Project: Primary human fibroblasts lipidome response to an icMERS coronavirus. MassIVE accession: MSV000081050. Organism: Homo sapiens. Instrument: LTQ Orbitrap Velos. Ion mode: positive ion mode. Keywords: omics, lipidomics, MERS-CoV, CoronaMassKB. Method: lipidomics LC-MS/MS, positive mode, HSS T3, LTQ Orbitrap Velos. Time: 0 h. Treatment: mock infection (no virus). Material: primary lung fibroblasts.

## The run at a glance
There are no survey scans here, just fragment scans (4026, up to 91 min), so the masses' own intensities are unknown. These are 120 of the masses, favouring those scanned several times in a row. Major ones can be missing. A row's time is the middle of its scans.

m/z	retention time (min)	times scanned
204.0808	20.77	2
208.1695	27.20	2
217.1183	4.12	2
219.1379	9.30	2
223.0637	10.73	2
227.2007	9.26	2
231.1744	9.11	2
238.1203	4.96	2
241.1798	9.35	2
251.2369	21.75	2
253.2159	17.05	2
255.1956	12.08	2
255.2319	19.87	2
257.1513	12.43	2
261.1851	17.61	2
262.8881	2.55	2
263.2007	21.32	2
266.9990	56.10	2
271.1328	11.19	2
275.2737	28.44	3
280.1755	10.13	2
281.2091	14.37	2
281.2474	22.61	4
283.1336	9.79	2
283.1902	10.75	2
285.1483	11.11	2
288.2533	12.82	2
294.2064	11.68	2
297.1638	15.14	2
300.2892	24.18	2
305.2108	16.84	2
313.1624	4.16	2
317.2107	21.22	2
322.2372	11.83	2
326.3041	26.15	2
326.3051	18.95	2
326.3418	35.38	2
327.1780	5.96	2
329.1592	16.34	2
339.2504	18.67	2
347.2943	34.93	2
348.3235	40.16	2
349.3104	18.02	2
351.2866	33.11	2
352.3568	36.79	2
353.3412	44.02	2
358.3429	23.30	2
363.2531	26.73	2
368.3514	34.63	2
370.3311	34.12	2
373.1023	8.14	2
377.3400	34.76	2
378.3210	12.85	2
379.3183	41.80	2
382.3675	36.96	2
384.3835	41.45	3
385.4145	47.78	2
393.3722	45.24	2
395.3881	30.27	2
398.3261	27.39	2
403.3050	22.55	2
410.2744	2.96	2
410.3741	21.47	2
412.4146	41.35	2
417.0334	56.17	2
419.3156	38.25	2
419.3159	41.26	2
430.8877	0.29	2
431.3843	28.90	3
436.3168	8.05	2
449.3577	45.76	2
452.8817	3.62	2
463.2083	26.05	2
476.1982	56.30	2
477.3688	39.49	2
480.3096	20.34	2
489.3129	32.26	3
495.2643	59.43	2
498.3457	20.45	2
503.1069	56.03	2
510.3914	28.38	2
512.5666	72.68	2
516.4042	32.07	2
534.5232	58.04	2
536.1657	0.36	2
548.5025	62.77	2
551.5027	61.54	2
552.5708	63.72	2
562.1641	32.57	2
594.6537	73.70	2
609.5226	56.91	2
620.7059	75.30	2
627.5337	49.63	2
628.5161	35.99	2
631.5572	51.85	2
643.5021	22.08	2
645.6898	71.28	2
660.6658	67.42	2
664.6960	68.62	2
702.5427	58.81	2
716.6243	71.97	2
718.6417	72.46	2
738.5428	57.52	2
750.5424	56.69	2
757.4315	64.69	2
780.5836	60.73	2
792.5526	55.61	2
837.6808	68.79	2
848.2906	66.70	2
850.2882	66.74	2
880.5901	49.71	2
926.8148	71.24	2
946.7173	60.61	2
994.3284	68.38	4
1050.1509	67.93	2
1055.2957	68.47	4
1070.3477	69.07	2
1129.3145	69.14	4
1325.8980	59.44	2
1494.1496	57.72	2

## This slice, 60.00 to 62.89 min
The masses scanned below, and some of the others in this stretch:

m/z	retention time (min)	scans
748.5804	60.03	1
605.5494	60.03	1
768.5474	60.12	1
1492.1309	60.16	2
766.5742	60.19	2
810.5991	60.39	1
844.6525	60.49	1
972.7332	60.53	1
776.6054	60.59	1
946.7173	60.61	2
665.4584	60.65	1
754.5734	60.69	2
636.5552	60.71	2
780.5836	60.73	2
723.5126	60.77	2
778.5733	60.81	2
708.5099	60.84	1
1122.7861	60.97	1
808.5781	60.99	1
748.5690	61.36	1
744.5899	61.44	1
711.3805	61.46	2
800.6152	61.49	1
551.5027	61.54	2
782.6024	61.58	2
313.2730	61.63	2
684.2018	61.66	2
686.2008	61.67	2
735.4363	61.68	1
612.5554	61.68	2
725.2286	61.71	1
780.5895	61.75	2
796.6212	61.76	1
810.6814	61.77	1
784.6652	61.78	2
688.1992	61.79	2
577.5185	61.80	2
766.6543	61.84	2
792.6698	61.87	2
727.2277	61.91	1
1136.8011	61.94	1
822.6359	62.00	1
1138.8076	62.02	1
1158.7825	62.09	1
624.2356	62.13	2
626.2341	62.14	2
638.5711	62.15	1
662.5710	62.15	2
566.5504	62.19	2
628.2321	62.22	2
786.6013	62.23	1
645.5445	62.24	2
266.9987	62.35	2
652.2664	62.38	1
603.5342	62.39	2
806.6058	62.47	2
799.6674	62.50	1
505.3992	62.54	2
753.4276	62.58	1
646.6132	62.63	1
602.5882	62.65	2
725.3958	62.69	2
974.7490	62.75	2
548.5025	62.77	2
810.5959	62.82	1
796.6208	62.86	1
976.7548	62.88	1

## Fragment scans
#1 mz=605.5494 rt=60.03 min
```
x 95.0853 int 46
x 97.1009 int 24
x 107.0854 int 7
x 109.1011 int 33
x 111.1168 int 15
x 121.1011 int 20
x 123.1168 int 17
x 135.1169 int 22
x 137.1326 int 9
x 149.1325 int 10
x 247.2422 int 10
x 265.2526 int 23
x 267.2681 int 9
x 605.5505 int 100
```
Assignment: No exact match. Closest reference: DG 34:1 ([M+H-H2O]+ 577.5190), shifted by +28.0313 (+C2H4). Ion formula C39H73O4+. Treat the relationship as a lead only.
Peak formulas, by exact mass:
  95.0853 C7H11+
  97.1009 C7H13+
  107.0854 C8H11+
  109.1011 C8H13+
  111.1168 C8H15+
  121.1011 C9H13+
  123.1168 C9H15+
  135.1169 C10H15+
  137.1326 C10H17+
  149.1325 C11H17+
  247.2422 C18H31+
  265.2526 C18H33O+
  267.2681 C18H35O+
  605.5505 precursor

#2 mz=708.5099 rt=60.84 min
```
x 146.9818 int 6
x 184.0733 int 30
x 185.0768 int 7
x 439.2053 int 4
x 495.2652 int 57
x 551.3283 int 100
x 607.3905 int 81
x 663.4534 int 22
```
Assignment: Precursor loses C2H7N to 663.4534. Candidate ion formulas, none certain: C37H71N3NaO8+, score 0.23. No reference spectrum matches.

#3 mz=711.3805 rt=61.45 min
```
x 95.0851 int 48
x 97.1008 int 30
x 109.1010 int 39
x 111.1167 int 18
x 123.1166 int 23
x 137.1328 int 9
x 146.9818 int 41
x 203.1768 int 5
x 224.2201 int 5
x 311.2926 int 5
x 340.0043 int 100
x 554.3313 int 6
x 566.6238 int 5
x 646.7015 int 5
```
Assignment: Small ions: 137.1328 C10H17+, 123.1166 C9H15+, 111.1167 C8H15+, 109.1010 C8H13+, 97.1008 C7H13+, 95.0851 C7H11+. Formula: undetermined. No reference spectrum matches.

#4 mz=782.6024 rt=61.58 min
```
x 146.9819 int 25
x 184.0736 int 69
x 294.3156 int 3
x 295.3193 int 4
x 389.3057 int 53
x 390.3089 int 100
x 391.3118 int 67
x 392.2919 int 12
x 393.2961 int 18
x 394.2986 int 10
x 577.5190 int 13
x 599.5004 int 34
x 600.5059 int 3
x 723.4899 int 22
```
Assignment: Ion formula probably C45H85NO7P+. This scan alone may not settle the call.
Peak formulas, by exact mass:
  184.0736 C5H15NO4P+
  389.3057 C25H41O3+
  392.2919 C20H43NO4P+
  577.5190 C37H69O4+
  599.5004 C39H67O4+

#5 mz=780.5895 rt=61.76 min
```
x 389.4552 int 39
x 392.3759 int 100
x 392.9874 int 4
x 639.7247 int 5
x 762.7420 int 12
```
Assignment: Ion formula probably C45H83NO7P+. Some main peaks are unassigned, so the spectrum may be mixed.

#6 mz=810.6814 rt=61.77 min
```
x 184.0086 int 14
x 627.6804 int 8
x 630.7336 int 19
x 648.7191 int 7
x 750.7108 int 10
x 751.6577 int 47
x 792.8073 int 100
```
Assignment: Ion formula probably C48H92NO8+. Some main peaks are unassigned, so the spectrum may be mixed.

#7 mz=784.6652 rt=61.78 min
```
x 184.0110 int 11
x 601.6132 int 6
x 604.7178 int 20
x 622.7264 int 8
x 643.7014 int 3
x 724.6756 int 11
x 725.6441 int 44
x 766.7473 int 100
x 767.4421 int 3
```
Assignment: The ion is C46H90NO8+. This scan alone may not settle the call. Some main peaks are unassigned, so the spectrum may be mixed.

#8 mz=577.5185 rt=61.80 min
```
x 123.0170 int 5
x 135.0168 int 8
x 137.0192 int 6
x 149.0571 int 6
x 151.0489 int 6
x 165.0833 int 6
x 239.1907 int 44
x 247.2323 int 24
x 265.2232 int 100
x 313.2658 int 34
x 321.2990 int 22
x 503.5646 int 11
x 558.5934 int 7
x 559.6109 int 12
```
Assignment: Ion formula probably C37H69O4+. This scan alone may not settle the call.

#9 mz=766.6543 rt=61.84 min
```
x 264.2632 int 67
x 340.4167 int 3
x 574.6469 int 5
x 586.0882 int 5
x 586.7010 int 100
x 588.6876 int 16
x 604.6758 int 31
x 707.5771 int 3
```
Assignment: Ion formula probably C46H88NO7+. Some main peaks are unassigned, so the spectrum may be mixed.

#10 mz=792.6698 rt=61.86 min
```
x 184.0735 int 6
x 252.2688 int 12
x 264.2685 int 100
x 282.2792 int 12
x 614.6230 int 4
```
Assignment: Likely the lipid HexCer 42:2;O2 (C48H91NO8, [M+H-H2O]+).
Peak formulas, by exact mass:
  252.2688 C17H34N+
  264.2685 C18H34N+
  282.2792 C18H36NO+
  614.6230 C42H80NO+ (C6H10O6 lost)

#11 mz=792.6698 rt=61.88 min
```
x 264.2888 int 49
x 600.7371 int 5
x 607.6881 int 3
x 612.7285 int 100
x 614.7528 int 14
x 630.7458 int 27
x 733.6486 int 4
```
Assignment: The ion is C48H90NO7+. This scan alone may not settle the call. Some main peaks are unassigned, so the spectrum may be mixed.

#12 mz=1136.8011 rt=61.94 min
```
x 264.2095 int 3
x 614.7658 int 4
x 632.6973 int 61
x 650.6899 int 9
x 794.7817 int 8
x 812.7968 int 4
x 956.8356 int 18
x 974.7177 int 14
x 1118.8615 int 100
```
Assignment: Ion formula probably C60H114NO18+. Another ion of the same compound would help confirm this. Some main peaks are unassigned, so the spectrum may be mixed.

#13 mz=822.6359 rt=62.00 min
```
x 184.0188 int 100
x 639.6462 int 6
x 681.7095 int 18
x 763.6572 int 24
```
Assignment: Ion formula probably C48H89NO7P+. Some main peaks are unassigned, so the spectrum may be mixed.

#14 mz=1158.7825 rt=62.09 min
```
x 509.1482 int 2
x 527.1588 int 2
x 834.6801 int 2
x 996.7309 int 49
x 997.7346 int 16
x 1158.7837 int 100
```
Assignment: Tentatively CCCCCCCCCCCCCC=CC(O)C(COC1OC(CO)C(O)C(OC2OC(CO)C(O)C(O)C2O)C1OC1OC(CO)C(O)C(O)C1O)NC(=O)CCCCCCCCCCCCCCCCCCCCCCC or a related isomer (C60H113NO18, [M+Na]+). Class: Sphingolipids.
Peak formulas, by exact mass:
  996.7309 C54H103NNaO13+ (C6H10O5 lost)
  1158.7837 precursor
Structure candidates for C60H113NO18 [M+Na]+, most likely first:
  33% CCCCCCCCCCCCCC=CC(O)C(COC1OC(CO)C(O)C(OC2OC(CO)C(O)C(O)C2O)C1OC1OC(CO)C(O)C(O)C1O)NC(=O)CCCCCCCCCCCCCCCCCCCCCCC
  9% CCCCCCCCCCCCCC=CC(O)C(COC1OC(COC2OC(CO)C(OC3OC(CO)C(O)C(O)C3O)C(O)C2O)C(O)C(O)C1O)NC(=O)CCCCCCCCCCCCCCCCCCCCCCC
  7% CCCCCCCCCCCCCC=CC(O)C(COC1OC(CO)C(OC2OC(CO)C(OC3OC(CO)C(O)C(O)C3O)C(O)C2O)C(O)C1O)NC(=O)CCCCCCCCCCCCCCCCCCCCCCC
  5% iGb3Cer d18:1/24:0, CCCCCCCCCCCCCC=CC(O)C(COC1OC(CO)C(OC2OC(CO)C(O)C(OC3OC(CO)C(O)C(O)C3O)C2O)C(O)C1O)NC(=O)CCCCCCCCCCCCCCCCCCCCCCC
  46% something else

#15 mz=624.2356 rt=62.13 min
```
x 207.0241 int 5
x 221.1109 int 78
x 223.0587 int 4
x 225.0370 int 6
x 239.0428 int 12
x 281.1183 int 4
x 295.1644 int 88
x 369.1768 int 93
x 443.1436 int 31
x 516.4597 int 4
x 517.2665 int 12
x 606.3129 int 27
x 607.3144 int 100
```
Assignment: Likely siloxane background ion. This scan alone may not settle the call.

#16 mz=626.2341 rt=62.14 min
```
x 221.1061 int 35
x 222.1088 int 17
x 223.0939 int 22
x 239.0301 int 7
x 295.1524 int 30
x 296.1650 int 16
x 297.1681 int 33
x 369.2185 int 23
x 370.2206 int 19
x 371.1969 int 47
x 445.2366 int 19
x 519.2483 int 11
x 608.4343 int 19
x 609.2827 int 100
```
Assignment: Likely siloxane background ion. This scan alone may not settle the call.

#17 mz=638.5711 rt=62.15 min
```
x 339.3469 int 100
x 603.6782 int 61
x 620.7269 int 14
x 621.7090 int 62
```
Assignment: Ion formula probably C39H76NO5+. This scan alone may not settle the call. Some main peaks are unassigned, so the spectrum may be mixed.

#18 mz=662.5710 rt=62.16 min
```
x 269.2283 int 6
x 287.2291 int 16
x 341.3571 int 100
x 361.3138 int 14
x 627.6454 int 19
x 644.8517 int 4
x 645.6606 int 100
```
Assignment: The ion is C41H76NO5+. This scan alone may not settle the call. Some main peaks are unassigned, so the spectrum may be mixed.

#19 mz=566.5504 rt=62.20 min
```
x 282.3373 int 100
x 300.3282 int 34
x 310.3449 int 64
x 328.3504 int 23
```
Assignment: The ion is C36H72NO3+. This scan alone may not settle the call. Some main peaks are unassigned, so the spectrum may be mixed.

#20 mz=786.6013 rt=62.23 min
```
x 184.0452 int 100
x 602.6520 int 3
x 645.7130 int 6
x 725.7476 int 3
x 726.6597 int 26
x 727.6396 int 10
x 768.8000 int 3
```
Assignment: Ion formula probably C44H85NO8P+. This scan alone may not settle the call.

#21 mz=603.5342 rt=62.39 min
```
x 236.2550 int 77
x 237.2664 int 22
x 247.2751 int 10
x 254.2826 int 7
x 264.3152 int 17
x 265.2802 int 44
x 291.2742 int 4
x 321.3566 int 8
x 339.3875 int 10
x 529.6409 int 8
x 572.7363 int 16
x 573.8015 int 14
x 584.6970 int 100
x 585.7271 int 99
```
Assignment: Ion formula probably C39H71O4+. Some main peaks are unassigned, so the spectrum may be mixed.

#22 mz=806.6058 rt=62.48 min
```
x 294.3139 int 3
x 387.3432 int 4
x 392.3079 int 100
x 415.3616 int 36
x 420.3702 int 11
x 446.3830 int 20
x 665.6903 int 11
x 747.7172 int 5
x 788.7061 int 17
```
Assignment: A weak lead: PE 42:4, C47H86NO8P, [M+H-H2O]+.

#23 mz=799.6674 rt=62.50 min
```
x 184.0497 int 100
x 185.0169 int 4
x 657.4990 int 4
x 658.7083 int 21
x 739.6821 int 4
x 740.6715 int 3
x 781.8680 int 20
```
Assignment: C46H92N2O6P+; most likely C46H91N2O6P as [M+H]+. No structure assigned. This scan alone may not settle the call.

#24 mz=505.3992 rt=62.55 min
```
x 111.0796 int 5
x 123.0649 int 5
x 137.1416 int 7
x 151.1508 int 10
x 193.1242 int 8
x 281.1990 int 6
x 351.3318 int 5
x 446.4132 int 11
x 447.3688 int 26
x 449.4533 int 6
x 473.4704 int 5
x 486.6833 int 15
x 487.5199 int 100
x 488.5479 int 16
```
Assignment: Ion formula probably C30H53N2O4+. This scan alone may not settle the call.

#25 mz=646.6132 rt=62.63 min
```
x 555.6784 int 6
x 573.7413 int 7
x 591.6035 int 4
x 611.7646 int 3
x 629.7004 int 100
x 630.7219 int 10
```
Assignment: Likely inorganic or metal-containing ion.

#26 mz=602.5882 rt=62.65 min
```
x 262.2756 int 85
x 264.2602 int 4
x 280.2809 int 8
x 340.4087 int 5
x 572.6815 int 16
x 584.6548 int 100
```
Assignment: The ion is C40H76NO2+. This scan alone may not settle the call. Some main peaks are unassigned, so the spectrum may be mixed.

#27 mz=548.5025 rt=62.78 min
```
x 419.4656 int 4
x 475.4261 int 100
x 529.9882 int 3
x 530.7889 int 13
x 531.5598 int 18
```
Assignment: Ion formula probably C35H66NO3+. This scan alone may not settle the call. Some main peaks are unassigned, so the spectrum may be mixed.

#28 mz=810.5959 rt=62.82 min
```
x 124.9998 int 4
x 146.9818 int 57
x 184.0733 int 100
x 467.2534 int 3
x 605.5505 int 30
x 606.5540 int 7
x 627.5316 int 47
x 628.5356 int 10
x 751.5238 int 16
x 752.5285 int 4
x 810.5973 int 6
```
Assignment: The ion is C44H86NNaO8P+. This scan alone may not settle the call.
Peak formulas, by exact mass:
  146.9818 C2H5NaO4P+
  605.5505 C39H73O4+
  751.5238 C41H77NaO8P+ (C3H9N lost)
  810.5973 precursor

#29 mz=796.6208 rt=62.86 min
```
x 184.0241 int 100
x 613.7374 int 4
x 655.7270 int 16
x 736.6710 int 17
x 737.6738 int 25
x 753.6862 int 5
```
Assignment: Ion formula probably C46H87NO7P+. This scan alone may not settle the call.

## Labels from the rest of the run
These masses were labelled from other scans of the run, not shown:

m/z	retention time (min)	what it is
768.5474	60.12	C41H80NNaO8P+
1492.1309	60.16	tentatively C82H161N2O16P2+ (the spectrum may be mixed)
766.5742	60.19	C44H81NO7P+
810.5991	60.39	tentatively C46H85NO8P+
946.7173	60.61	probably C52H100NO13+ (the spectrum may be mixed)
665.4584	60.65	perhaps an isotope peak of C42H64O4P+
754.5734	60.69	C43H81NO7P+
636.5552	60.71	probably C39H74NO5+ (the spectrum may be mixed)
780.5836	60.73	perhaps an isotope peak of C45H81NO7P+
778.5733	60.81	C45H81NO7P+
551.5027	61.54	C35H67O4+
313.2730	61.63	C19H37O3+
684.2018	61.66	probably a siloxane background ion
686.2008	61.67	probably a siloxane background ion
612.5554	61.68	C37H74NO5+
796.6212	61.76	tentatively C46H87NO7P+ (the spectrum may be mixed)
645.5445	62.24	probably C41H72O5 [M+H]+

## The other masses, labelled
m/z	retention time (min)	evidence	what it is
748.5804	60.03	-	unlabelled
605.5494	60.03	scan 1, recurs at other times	C39H73O4+ (perhaps background, or a peak's tail)
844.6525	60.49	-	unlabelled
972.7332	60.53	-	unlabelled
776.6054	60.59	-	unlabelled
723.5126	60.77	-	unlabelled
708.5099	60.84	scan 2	unlabelled
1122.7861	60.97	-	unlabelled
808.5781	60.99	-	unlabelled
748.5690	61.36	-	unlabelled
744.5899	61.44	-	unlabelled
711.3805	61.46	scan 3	unlabelled
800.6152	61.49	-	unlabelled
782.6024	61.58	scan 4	tentatively C45H85NO7P+
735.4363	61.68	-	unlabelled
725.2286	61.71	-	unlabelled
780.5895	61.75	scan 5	tentatively C45H83NO7P+ (the spectrum may be mixed)
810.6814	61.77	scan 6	tentatively C48H92NO8+ (the spectrum may be mixed)
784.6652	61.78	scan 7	probably C46H90NO8+ (the spectrum may be mixed)
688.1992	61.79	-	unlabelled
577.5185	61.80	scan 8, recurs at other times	tentatively C37H69O4+ (perhaps background, or a peak's tail)
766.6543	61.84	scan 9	tentatively C46H88NO7+ (the spectrum may be mixed)
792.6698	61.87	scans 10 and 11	likely HexCer 42:2;O2, C48H91NO8 [M+H-H2O]+
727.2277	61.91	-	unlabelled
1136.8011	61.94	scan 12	tentatively C60H114NO18+ (the spectrum may be mixed)
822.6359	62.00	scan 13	tentatively C48H89NO7P+ (the spectrum may be mixed)
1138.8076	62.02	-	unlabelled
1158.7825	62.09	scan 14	tentatively CCCCCCCCCCCCCC=CC(O)C(COC1OC(CO)C(O)C(OC2OC(CO)C(O)C(O)C2O)C1OC1OC(CO)C(O)C(O)C1O)NC(=O)CCCCCCCCCCCCCCCCCCCCCCC or an isomer, C60H113NO18 [M+Na]+
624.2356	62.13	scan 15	probably a siloxane background ion
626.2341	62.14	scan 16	probably a siloxane background ion
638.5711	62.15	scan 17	tentatively C39H76NO5+ (the spectrum may be mixed)
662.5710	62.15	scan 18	probably C41H76NO5+ (the spectrum may be mixed)
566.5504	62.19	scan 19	probably C36H72NO3+ (the spectrum may be mixed)
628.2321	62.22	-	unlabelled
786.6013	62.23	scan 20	tentatively C44H85NO8P+
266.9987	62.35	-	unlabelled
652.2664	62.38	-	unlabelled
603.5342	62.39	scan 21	tentatively C39H71O4+ (the spectrum may be mixed)
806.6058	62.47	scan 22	tentatively PE 42:4, C47H86NO8P [M+H-H2O]+
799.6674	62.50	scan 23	probably C46H91N2O6P [M+H]+
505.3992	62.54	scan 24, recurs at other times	tentatively C30H53N2O4+ (perhaps background, or a peak's tail)
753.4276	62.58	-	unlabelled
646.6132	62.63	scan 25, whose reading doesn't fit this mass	unlabelled
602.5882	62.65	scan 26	probably C40H76NO2+ (the spectrum may be mixed)
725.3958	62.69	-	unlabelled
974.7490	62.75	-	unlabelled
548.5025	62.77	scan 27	tentatively C35H66NO3+ (the spectrum may be mixed)
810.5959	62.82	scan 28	probably C44H86NNaO8P+
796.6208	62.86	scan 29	tentatively C46H87NO7P+
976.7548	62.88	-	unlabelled